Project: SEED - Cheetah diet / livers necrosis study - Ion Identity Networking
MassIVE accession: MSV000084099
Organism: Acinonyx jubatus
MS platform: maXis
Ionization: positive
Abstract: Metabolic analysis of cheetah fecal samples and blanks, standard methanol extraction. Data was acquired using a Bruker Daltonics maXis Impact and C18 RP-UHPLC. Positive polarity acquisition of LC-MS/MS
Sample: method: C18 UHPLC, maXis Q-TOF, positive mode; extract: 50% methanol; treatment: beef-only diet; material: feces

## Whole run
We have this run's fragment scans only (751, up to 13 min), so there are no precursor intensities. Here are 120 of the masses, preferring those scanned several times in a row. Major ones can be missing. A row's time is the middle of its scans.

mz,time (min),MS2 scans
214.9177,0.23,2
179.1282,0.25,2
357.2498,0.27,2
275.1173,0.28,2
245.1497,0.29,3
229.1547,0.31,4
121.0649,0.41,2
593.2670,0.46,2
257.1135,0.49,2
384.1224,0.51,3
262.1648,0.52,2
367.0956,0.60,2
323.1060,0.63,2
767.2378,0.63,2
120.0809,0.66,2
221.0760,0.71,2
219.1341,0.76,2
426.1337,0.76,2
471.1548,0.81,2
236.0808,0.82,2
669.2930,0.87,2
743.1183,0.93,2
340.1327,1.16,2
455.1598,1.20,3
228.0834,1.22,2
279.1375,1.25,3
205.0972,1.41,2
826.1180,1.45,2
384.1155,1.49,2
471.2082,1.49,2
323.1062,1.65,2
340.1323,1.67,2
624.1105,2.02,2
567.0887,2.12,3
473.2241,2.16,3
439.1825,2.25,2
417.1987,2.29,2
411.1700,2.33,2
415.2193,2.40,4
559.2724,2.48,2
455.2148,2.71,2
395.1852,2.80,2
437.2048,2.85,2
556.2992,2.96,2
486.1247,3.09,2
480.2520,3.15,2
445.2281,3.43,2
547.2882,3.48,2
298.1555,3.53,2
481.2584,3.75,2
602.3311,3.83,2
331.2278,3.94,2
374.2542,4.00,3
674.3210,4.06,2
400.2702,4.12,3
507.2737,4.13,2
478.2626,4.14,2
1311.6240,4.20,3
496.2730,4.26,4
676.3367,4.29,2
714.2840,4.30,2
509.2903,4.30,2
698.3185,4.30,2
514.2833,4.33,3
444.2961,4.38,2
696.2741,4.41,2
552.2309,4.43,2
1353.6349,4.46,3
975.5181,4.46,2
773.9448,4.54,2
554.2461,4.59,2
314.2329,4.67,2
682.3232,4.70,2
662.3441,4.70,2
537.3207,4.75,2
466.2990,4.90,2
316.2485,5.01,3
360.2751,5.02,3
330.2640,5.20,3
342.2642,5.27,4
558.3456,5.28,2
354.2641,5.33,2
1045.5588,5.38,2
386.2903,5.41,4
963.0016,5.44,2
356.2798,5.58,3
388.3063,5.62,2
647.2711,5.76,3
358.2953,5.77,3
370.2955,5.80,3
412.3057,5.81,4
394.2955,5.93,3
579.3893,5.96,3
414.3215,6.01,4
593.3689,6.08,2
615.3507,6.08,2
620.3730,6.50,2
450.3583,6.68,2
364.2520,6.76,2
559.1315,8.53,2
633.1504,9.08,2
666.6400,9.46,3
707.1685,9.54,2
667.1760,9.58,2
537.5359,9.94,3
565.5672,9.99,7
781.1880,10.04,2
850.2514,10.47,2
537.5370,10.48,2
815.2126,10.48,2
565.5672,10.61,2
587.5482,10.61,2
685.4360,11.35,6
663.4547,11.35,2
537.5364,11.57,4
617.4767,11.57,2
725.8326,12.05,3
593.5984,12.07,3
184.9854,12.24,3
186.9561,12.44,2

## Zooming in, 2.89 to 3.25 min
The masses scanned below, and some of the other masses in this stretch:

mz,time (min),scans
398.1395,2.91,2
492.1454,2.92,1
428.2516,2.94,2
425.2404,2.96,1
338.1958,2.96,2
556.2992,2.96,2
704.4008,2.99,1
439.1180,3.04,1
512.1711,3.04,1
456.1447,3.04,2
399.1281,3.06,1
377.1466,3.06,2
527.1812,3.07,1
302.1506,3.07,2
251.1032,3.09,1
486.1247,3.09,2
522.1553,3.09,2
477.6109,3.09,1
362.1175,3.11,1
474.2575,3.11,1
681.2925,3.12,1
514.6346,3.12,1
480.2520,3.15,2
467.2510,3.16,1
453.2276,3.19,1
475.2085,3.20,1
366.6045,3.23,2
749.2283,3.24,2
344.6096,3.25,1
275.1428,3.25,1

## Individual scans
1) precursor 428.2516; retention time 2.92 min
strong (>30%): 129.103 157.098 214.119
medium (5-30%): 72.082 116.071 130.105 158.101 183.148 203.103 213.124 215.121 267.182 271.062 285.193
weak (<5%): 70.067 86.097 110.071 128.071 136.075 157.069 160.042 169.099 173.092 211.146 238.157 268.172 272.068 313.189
Tentatively CC(C)C(NC(=O)CN)C(=O)NCC(=O)NC(C(=O)N1CCCC1C(=O)O)C(C)C or a related isomer (C19H33N5O6, [M+H]+). Confidence 0.60.
Peak assignments:
- 72.082 C4H10N+
- 110.071 C5H8N3+
- 116.071 C5H10NO2+
- 128.071 C6H10NO2+
- 129.103 C6H13N2O+
- 157.098 C7H13N2O2+
- 203.103 C8H15N2O4+
- 213.124 C10H17N2O3+
- 214.119 C9H16N3O3+
- 267.182 C13H23N4O2+
- 285.193 C13H25N4O3+

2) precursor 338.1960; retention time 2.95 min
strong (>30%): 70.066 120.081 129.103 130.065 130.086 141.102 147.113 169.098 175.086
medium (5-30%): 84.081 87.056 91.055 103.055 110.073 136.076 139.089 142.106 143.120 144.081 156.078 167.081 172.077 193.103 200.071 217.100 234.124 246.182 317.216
By mass alone: 147.113 C6H15N2O2+, 144.081 C10H10N+, 141.102 C7H13N2O+, 136.076 C8H10NO+, 130.086 C6H12NO2+, 129.103 C6H13N2O+, 120.081 C8H10N+, 103.055 C8H7+, 91.055 C7H7+, 84.081 C5H10N+, 70.066 C4H8N+. Possible markers: 120.081 (phenylalanine immonium), 91.055 (benzyl or tropylium), 84.081 (lysine or pipecolate immonium).

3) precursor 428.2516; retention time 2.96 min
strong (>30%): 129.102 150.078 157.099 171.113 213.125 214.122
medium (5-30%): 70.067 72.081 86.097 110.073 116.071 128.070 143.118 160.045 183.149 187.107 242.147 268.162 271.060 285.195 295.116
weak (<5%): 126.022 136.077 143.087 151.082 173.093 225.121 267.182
Tentatively CC(C)C(NC(=O)CN)C(=O)NCC(=O)NC(C(=O)N1CCCC1C(=O)O)C(C)C or a related isomer (C19H33N5O6, [M+H]+). Confidence 0.57.
Peak assignments:
- 72.081 C4H10N+
- 86.097 C5H12N+
- 116.071 C5H10NO2+
- 129.102 C6H13N2O+
- 143.118 C7H15N2O+
- 150.078 C6H8N5+
- 171.113 C8H15N2O2+
- 173.093 C7H13N2O3+
- 183.149 C10H19N2O+
- 213.125 C10H17N2O3+
- 214.122 C14H16NO+
- 242.147 C6H20N5O5+
- 267.182 C13H23N4O2+
- 268.162 C8H22N5O5+

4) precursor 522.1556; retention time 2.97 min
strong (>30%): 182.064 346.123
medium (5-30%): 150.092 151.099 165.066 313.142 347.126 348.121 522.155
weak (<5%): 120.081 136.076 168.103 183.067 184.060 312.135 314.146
Ion C23H28N3O9S+, likely [M+H]+ of C23H27N3O9S; structure open. Confidence 0.77.
Peak assignments:
- 150.092 C9H12NO+
- 151.099 C9H13NO+•
- 165.066 C8H9N2O2+
- 182.064 C9H12NOS+
- 346.123 C17H20N3O3S+
- 522.155 precursor

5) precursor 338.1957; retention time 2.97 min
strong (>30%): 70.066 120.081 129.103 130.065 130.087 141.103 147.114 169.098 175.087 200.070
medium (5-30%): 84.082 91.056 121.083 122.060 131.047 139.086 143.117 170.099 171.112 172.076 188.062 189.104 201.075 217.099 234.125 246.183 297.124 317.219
By mass alone: 141.103 C7H13N2O+, 139.086 C7H11N2O+, 130.087 C6H12NO2+, 130.065 C9H8N+, 129.103 C6H13N2O+, 120.081 C8H10N+. Possible markers: 130.065 (indole methylene), 120.081 (phenylalanine immonium).

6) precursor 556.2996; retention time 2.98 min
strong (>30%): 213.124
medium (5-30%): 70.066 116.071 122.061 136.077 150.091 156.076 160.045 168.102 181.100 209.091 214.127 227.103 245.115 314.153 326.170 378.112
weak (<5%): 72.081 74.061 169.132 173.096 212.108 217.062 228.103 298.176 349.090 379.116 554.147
Ion C25H42N5O9+, likely [M+H]+ of C25H41N5O9; structure open. This scan alone may not settle the call. Confidence 0.92.
Peak assignments:
- 70.066 C4H8N+
- 72.081 C4H10N+
- 116.071 C5H10NO2+
- 136.077 C8H10NO+
- 150.091 C9H12NO+
- 168.102 C9H14NO2+
- 209.091 C8H11N5O2+•
- 213.124 C10H17N2O3+
- 227.103 C10H15N2O4+
Ranked candidates for C25H41N5O9 [M+H]+:
- CC(=O)NC(C(=O)NC(C(=O)NC(C(=O)N1CCCC1C(=O)N1CCCC1C(=O)O)C(C)C)C(C)O)C(C)O (in silico) (0.19)
- other (0.81)

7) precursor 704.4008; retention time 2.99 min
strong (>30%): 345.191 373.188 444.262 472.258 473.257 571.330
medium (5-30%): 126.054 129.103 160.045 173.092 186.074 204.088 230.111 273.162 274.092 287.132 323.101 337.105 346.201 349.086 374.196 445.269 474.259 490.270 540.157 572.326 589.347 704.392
By mass alone: 173.092 C7H13N2O3+.

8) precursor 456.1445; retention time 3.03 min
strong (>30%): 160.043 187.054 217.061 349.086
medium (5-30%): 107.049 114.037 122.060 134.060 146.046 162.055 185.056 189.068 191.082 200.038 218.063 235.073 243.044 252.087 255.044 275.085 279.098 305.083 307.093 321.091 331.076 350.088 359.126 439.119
Ion formula probably C19H26N3O8S+. Confidence 0.65.
Peak assignments:
- 107.049 C7H7O+
- 114.037 C5H8NS+
- 122.060 C7H8NO+
- 134.060 C8H8NO+
- 146.046 C5H8NO4+
- 160.043 C6H10NO2S+
- 162.055 C9H8NO2+
- 185.056 C7H9N2O4+
- 191.082 C10H11N2O2+
- 200.038 C8H10NO3S+
- 217.061 C11H9N2O3+
- 252.087 C12H14NO5+
- 255.044 C10H11N2O4S+
- 275.085 C14H15N2O2S+
- 279.098 C13H15N2O5+
- 305.083 C14H15N3O3S+•
- 307.093 C14H15N2O6+
- 321.091 C15H17N2O4S+
- 331.076 C16H15N2O4S+
- 349.086 C16H17N2O5S+
- 359.126 C18H19N2O6+
- 439.119 C19H23N2O8S+ (loss of NH3)

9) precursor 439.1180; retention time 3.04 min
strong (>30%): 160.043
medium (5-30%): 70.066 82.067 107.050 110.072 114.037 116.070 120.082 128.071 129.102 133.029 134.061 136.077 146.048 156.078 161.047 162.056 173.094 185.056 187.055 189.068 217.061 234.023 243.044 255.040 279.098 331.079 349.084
Ion formula probably C19H23N2O8S+. Confidence 0.69.
Peak assignments:
- 70.066 C4H8N+
- 107.050 C7H7O+
- 114.037 C5H8NS+
- 116.070 C5H10NO2+
- 120.082 C8H10N+
- 128.071 C6H10NO2+
- 129.102 C6H13N2O+
- 133.029 C8H5O2+
- 146.048 C8H6N2O+•
- 160.043 C6H10NO2S+
- 162.056 C9H8NO2+
- 185.056 C7H9N2O4+
- 217.061 C11H9N2O3+
- 234.023 C11H8NO3S+
- 255.040 C13H7N2O4+
- 279.098 C13H15N2O5+
- 349.084 C13H19NO8S+•

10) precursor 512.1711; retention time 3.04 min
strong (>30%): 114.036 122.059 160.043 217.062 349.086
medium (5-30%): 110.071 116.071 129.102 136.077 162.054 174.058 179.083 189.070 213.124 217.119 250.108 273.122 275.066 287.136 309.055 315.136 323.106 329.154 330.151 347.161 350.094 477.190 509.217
By mass alone: 116.071 C5H10NO2+, 110.071 C5H8N3+. Possible markers: 110.071 (histidine immonium).

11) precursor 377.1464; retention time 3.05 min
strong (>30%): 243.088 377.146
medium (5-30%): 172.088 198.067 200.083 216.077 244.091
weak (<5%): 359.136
Putatively Riboflavin (C17H20N4O6, [M+H]+): Cc1cc2nc3c(=O)[nH]c(=O)nc-3n(CC(O)C(O)C(O)CO)c2cc1C Isomers are not excluded.
Peak assignments:
- 172.088 C10H10N3+
- 198.067 C11H8N3O+
- 200.083 C11H10N3O+
- 243.088 C12H11N4O2+ from *n1c2nc(=O)[nH]c(=O)c-2nc2cc(C)c(C)cc21
- 359.136 C17H19N4O5+ (loss of H2O)
- 377.146 precursor

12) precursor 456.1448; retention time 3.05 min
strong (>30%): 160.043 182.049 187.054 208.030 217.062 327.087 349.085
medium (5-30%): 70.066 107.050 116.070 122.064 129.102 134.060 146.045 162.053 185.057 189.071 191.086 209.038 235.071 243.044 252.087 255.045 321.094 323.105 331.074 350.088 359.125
By mass alone: 129.102 C6H13N2O+.

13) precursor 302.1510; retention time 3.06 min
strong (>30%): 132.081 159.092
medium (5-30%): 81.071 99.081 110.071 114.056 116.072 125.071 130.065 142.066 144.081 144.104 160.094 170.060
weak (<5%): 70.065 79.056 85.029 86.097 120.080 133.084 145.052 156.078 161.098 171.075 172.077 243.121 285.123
Likely trp-pro, NC(Cc1c[nH]c2ccccc12)C(=O)N1CCCC1C(=O)O or a close isomer (C16H19N3O3, [M+H]+). Confidence 0.81. Class: Carboxylic acids and derivatives.
Peak assignments:
- 81.071 C6H9+
- 85.029 C4H5O2+
- 99.081 C6H11O+
- 110.071 C5H8N3+
- 114.056 C5H8NO2+
- 116.072 C5H10NO2+
- 125.071 C6H9N2O+
- 130.065 C9H8N+
- 132.081 C9H10N+
- 142.066 C10H8N+
- 144.081 C10H10N+
- 159.092 C10H11N2+
- 170.060 C11H8NO+

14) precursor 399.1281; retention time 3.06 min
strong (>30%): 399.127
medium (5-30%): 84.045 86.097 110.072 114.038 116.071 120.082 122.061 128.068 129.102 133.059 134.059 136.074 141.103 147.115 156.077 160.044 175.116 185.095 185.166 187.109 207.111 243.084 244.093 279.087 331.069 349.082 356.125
Comes out with scan 11, and the two masses fit one molecule, C17H20N4O6, as [M+H]+ there and [M+Na]+ here. Tentatively Riboflavin, Cc1cc2nc3c(=O)[nH]c(=O)nc-3n(CC(O)C(O)C(O)CO)c2cc1C (C17H20N4O6, [M+Na]+). This ion alone may not settle the call. Confidence 0.52.
Peak assignments:
- 84.045 C4H6NO+
- 86.097 C5H12N+
- 110.072 C5H8N3+
- 116.071 C5H10NO2+
- 120.082 C8H10N+
- 122.061 C7H8NO+
- 128.068 C4H11NNaO2+
- 129.102 C6H13N2O+
- 134.059 C6H6N4+•
- 136.074 C6H11NNaO+
- 141.103 C7H13N2O+
- 156.077 C6H10N3O2+
- 185.095 C11H11N3+•
- 207.111 C9H16N2NaO2+
- 243.084 C9H16NaO6+
- 244.093 C9H14N3O5+
- 399.127 precursor

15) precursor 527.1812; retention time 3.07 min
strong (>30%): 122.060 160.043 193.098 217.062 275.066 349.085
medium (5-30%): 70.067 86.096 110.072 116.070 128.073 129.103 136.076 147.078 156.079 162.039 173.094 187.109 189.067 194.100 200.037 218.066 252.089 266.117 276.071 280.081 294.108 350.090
By mass alone: 136.076 C8H10NO+, 129.103 C6H13N2O+, 116.070 C5H10NO2+, 110.072 C5H8N3+, 86.096 C5H12N+.

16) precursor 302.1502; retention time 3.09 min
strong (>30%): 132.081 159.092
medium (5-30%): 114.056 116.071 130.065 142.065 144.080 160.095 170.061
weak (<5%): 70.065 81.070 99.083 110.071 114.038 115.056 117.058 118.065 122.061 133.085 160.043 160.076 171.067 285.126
Likely trp-pro, NC(Cc1c[nH]c2ccccc12)C(=O)N1CCCC1C(=O)O or a close isomer (C16H19N3O3, [M+H]+). Confidence 0.84.
Peak assignments:
- 114.056 C5H8NO2+
- 116.071 C5H10NO2+
- 130.065 C9H8N+
- 132.081 C9H10N+
- 142.065 C10H8N+
- 144.080 C10H10N+
- 159.092 C10H11N2+
- 170.061 C11H8NO+

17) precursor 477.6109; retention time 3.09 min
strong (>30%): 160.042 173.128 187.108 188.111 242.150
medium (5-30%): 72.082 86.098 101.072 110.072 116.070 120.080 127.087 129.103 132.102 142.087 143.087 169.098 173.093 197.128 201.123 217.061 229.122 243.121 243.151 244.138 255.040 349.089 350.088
By mass alone: 173.093 C7H13N2O3+, 142.087 C7H12NO2+, 132.102 C6H14NO2+, 129.103 C6H13N2O+, 127.087 C6H11N2O+, 116.070 C5H10NO2+, 110.072 C5H8N3+, 101.072 C4H9N2O+. Possible markers: 110.072 (histidine immonium).

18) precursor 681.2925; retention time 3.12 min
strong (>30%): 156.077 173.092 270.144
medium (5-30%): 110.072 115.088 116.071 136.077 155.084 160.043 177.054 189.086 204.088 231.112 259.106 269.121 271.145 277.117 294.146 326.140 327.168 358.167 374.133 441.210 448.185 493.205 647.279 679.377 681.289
By mass alone: 173.092 C7H13N2O3+, 156.077 C6H10N3O2+, 116.071 C5H10NO2+.

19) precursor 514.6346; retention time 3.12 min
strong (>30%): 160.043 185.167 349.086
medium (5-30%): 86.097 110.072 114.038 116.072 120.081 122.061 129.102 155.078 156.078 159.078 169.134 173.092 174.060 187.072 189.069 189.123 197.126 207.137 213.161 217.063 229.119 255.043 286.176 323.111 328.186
By mass alone: 173.092 C7H13N2O3+, 169.134 C9H17N2O+, 122.061 C7H8NO+, 120.081 C8H10N+.

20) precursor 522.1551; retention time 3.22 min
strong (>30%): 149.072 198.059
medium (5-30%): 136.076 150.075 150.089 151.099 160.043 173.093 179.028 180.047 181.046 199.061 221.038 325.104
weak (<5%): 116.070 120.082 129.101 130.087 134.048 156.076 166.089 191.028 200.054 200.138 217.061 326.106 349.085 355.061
Ion formula probably C23H28N3O9S+. Confidence 0.57.
Peak assignments:
- 136.076 C8H10NO+
- 149.072 C8H9N2O+
- 151.099 C9H13NO+•
- 160.043 C6H10NO2S+
- 173.093 C7H13N2O3+
- 179.028 C8H7N2OS+
- 180.047 C9H10NOS+
- 181.046 C4H9N2O6+
- 198.059 C9H12NO2S+
- 221.038 C10H9N2O2S+
- 325.104 C14H17N2O7+

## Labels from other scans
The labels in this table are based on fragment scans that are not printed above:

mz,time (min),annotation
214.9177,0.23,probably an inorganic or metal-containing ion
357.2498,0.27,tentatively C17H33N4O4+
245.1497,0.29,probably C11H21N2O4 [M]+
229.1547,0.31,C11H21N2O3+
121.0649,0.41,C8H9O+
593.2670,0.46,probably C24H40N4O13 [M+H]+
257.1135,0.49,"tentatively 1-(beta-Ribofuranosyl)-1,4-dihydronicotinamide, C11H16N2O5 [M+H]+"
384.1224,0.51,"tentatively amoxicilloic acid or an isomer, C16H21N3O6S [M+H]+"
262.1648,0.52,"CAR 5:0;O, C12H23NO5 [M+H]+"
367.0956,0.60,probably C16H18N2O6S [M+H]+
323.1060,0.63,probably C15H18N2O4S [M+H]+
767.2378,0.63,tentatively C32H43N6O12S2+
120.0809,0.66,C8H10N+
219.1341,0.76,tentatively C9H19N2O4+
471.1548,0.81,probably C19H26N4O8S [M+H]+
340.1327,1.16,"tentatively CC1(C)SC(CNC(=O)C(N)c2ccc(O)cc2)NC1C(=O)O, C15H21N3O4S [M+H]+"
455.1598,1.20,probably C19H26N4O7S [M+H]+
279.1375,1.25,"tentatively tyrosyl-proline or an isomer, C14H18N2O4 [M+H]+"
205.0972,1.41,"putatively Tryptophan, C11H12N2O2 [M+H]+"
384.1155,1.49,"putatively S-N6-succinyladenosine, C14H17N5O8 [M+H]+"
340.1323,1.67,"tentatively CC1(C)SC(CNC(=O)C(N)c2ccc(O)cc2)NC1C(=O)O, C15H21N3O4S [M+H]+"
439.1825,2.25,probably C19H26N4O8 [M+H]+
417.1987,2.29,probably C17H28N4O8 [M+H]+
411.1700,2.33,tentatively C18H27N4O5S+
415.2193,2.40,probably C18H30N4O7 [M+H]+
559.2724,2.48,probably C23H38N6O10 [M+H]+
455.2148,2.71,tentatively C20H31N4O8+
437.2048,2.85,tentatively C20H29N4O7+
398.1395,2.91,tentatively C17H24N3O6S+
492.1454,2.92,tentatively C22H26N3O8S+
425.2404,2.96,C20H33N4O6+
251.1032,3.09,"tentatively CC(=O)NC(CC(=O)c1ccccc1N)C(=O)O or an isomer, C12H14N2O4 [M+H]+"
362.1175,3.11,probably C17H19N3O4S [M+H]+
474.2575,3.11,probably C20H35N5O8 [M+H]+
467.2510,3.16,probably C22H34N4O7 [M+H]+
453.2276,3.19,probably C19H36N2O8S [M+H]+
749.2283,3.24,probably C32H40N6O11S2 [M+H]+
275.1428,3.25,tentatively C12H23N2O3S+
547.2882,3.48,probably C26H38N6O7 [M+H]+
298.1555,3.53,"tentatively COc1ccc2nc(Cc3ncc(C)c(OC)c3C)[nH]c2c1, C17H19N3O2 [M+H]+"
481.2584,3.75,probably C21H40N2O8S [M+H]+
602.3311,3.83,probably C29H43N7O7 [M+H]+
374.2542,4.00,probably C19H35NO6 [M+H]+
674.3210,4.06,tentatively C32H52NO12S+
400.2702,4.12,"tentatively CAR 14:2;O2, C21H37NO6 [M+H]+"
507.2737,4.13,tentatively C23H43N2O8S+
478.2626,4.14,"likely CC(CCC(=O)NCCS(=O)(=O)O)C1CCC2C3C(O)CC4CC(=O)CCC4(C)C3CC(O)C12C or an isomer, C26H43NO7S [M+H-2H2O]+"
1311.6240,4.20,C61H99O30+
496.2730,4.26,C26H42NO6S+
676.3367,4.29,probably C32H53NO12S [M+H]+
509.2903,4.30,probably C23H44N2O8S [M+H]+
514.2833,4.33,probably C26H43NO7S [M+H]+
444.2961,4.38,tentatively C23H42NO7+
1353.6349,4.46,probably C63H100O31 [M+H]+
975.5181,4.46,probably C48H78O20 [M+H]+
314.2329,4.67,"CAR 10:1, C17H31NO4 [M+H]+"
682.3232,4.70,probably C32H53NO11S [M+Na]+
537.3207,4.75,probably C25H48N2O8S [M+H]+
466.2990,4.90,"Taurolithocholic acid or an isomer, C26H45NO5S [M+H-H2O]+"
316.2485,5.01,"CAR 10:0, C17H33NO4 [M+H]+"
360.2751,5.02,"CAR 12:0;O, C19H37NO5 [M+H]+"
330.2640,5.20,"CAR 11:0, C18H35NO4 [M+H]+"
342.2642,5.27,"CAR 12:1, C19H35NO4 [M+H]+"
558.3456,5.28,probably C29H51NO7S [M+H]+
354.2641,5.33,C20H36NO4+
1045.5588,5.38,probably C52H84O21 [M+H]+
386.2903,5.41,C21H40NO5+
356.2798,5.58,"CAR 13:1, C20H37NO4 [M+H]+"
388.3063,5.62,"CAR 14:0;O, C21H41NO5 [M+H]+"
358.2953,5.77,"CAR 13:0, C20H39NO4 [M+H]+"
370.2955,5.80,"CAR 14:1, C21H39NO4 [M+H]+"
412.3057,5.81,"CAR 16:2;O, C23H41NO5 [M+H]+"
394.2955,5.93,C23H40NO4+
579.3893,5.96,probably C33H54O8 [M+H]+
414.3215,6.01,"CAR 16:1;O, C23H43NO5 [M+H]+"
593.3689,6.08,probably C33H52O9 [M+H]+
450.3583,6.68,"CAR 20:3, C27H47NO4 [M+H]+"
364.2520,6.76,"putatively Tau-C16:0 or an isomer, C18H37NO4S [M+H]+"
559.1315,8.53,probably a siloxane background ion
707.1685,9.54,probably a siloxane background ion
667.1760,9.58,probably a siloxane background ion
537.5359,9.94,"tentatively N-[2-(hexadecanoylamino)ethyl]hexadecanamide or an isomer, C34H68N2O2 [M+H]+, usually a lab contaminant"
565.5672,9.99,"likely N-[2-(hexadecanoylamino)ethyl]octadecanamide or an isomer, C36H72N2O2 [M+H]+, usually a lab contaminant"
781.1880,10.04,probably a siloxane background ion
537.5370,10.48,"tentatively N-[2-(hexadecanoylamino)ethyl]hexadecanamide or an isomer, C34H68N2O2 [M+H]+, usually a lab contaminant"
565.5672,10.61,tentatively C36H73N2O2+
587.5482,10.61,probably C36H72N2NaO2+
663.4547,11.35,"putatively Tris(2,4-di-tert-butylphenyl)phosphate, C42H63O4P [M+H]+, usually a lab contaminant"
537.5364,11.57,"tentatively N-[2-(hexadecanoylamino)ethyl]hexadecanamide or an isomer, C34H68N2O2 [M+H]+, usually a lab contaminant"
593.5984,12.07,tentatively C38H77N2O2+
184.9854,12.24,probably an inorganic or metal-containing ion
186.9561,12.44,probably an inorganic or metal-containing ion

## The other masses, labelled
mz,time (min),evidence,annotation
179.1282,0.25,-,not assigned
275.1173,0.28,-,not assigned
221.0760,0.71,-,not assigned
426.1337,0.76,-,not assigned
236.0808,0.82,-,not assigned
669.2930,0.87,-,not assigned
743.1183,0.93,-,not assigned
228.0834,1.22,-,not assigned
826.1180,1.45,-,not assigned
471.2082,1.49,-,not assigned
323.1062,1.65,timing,probably [M+H-NH3]+ of the molecule that gives 340.1323 (tentatively CC1(C)SC(CNC(=O)C(N)c2ccc(O)cc2)NC1C(=O)O)
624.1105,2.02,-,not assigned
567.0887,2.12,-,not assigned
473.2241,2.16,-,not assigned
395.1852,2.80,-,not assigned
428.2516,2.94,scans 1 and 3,"tentatively CC(C)C(NC(=O)CN)C(=O)NCC(=O)NC(C(=O)N1CCCC1C(=O)O)C(C)C or an isomer, C19H33N5O6 [M+H]+"
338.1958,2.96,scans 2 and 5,not assigned
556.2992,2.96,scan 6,probably C25H41N5O9 [M+H]+
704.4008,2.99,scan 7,not assigned
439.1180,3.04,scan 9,tentatively C19H23N2O8S+
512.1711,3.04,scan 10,not assigned
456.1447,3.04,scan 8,tentatively C19H26N3O8S+
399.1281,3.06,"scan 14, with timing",probably [M+Na]+ of the molecule that gives 377.1466 (putatively Riboflavin)
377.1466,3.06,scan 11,"putatively Riboflavin, C17H20N4O6 [M+H]+"
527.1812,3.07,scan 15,not assigned
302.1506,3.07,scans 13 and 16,"likely trp-pro or an isomer, C16H19N3O3 [M+H]+"
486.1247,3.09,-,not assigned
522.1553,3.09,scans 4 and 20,probably C23H27N3O9S [M+H]+
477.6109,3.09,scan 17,not assigned
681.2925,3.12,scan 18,not assigned
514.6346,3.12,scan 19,not assigned
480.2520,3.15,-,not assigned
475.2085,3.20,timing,probably [M+Na]+ of the molecule that gives 453.2276 (C19H36N2O8S)
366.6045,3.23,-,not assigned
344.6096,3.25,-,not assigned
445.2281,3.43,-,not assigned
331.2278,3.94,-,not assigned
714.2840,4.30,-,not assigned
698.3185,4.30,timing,probably [M+Na]+ of the molecule that gives 676.3367 (C32H53NO12S)
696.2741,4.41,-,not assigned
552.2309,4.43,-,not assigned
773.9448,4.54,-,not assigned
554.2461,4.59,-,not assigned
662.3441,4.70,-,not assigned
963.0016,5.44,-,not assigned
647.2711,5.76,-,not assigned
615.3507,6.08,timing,probably [M+Na]+ of the molecule that gives 593.3689 (C33H52O9)
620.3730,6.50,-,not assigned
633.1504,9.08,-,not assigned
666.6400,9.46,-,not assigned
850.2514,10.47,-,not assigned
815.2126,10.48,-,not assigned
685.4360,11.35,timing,"probably [M+Na]+ of the molecule that gives 663.4547 (putatively Tris(2,4-di-tert-butylphenyl)phosphate), usually a lab contaminant"
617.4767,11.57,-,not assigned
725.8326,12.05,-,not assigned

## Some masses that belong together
- At 1.67 min, 2 masses probably come from one molecule, tentatively CC1(C)SC(CNC(=O)C(N)c2ccc(O)cc2)NC1C(=O)O (C15H21N3O4S): 340.1323 [M+H]+ and 323.1062 [M+H-NH3]+.
- At 3.06 min, 2 masses probably come from one molecule, putatively Riboflavin (C17H20N4O6): 377.1466 [M+H]+ and 399.1281 [M+Na]+.
- At 3.19 min, 2 masses probably come from one molecule, C19H36N2O8S: 453.2276 [M+H]+ and 475.2085 [M+Na]+.
- At 4.29 min, 2 masses probably come from one molecule, C32H53NO12S: 676.3367 [M+H]+ and 698.3185 [M+Na]+.
- At 6.08 min, 2 masses probably come from one molecule, C33H52O9: 593.3689 [M+H]+ and 615.3507 [M+Na]+.
- At 11.35 min, 2 masses probably come from one molecule, putatively Tris(2,4-di-tert-butylphenyl)phosphate (C42H63O4P), usually a lab contaminant: 663.4547 [M+H]+ and 685.4360 [M+Na]+.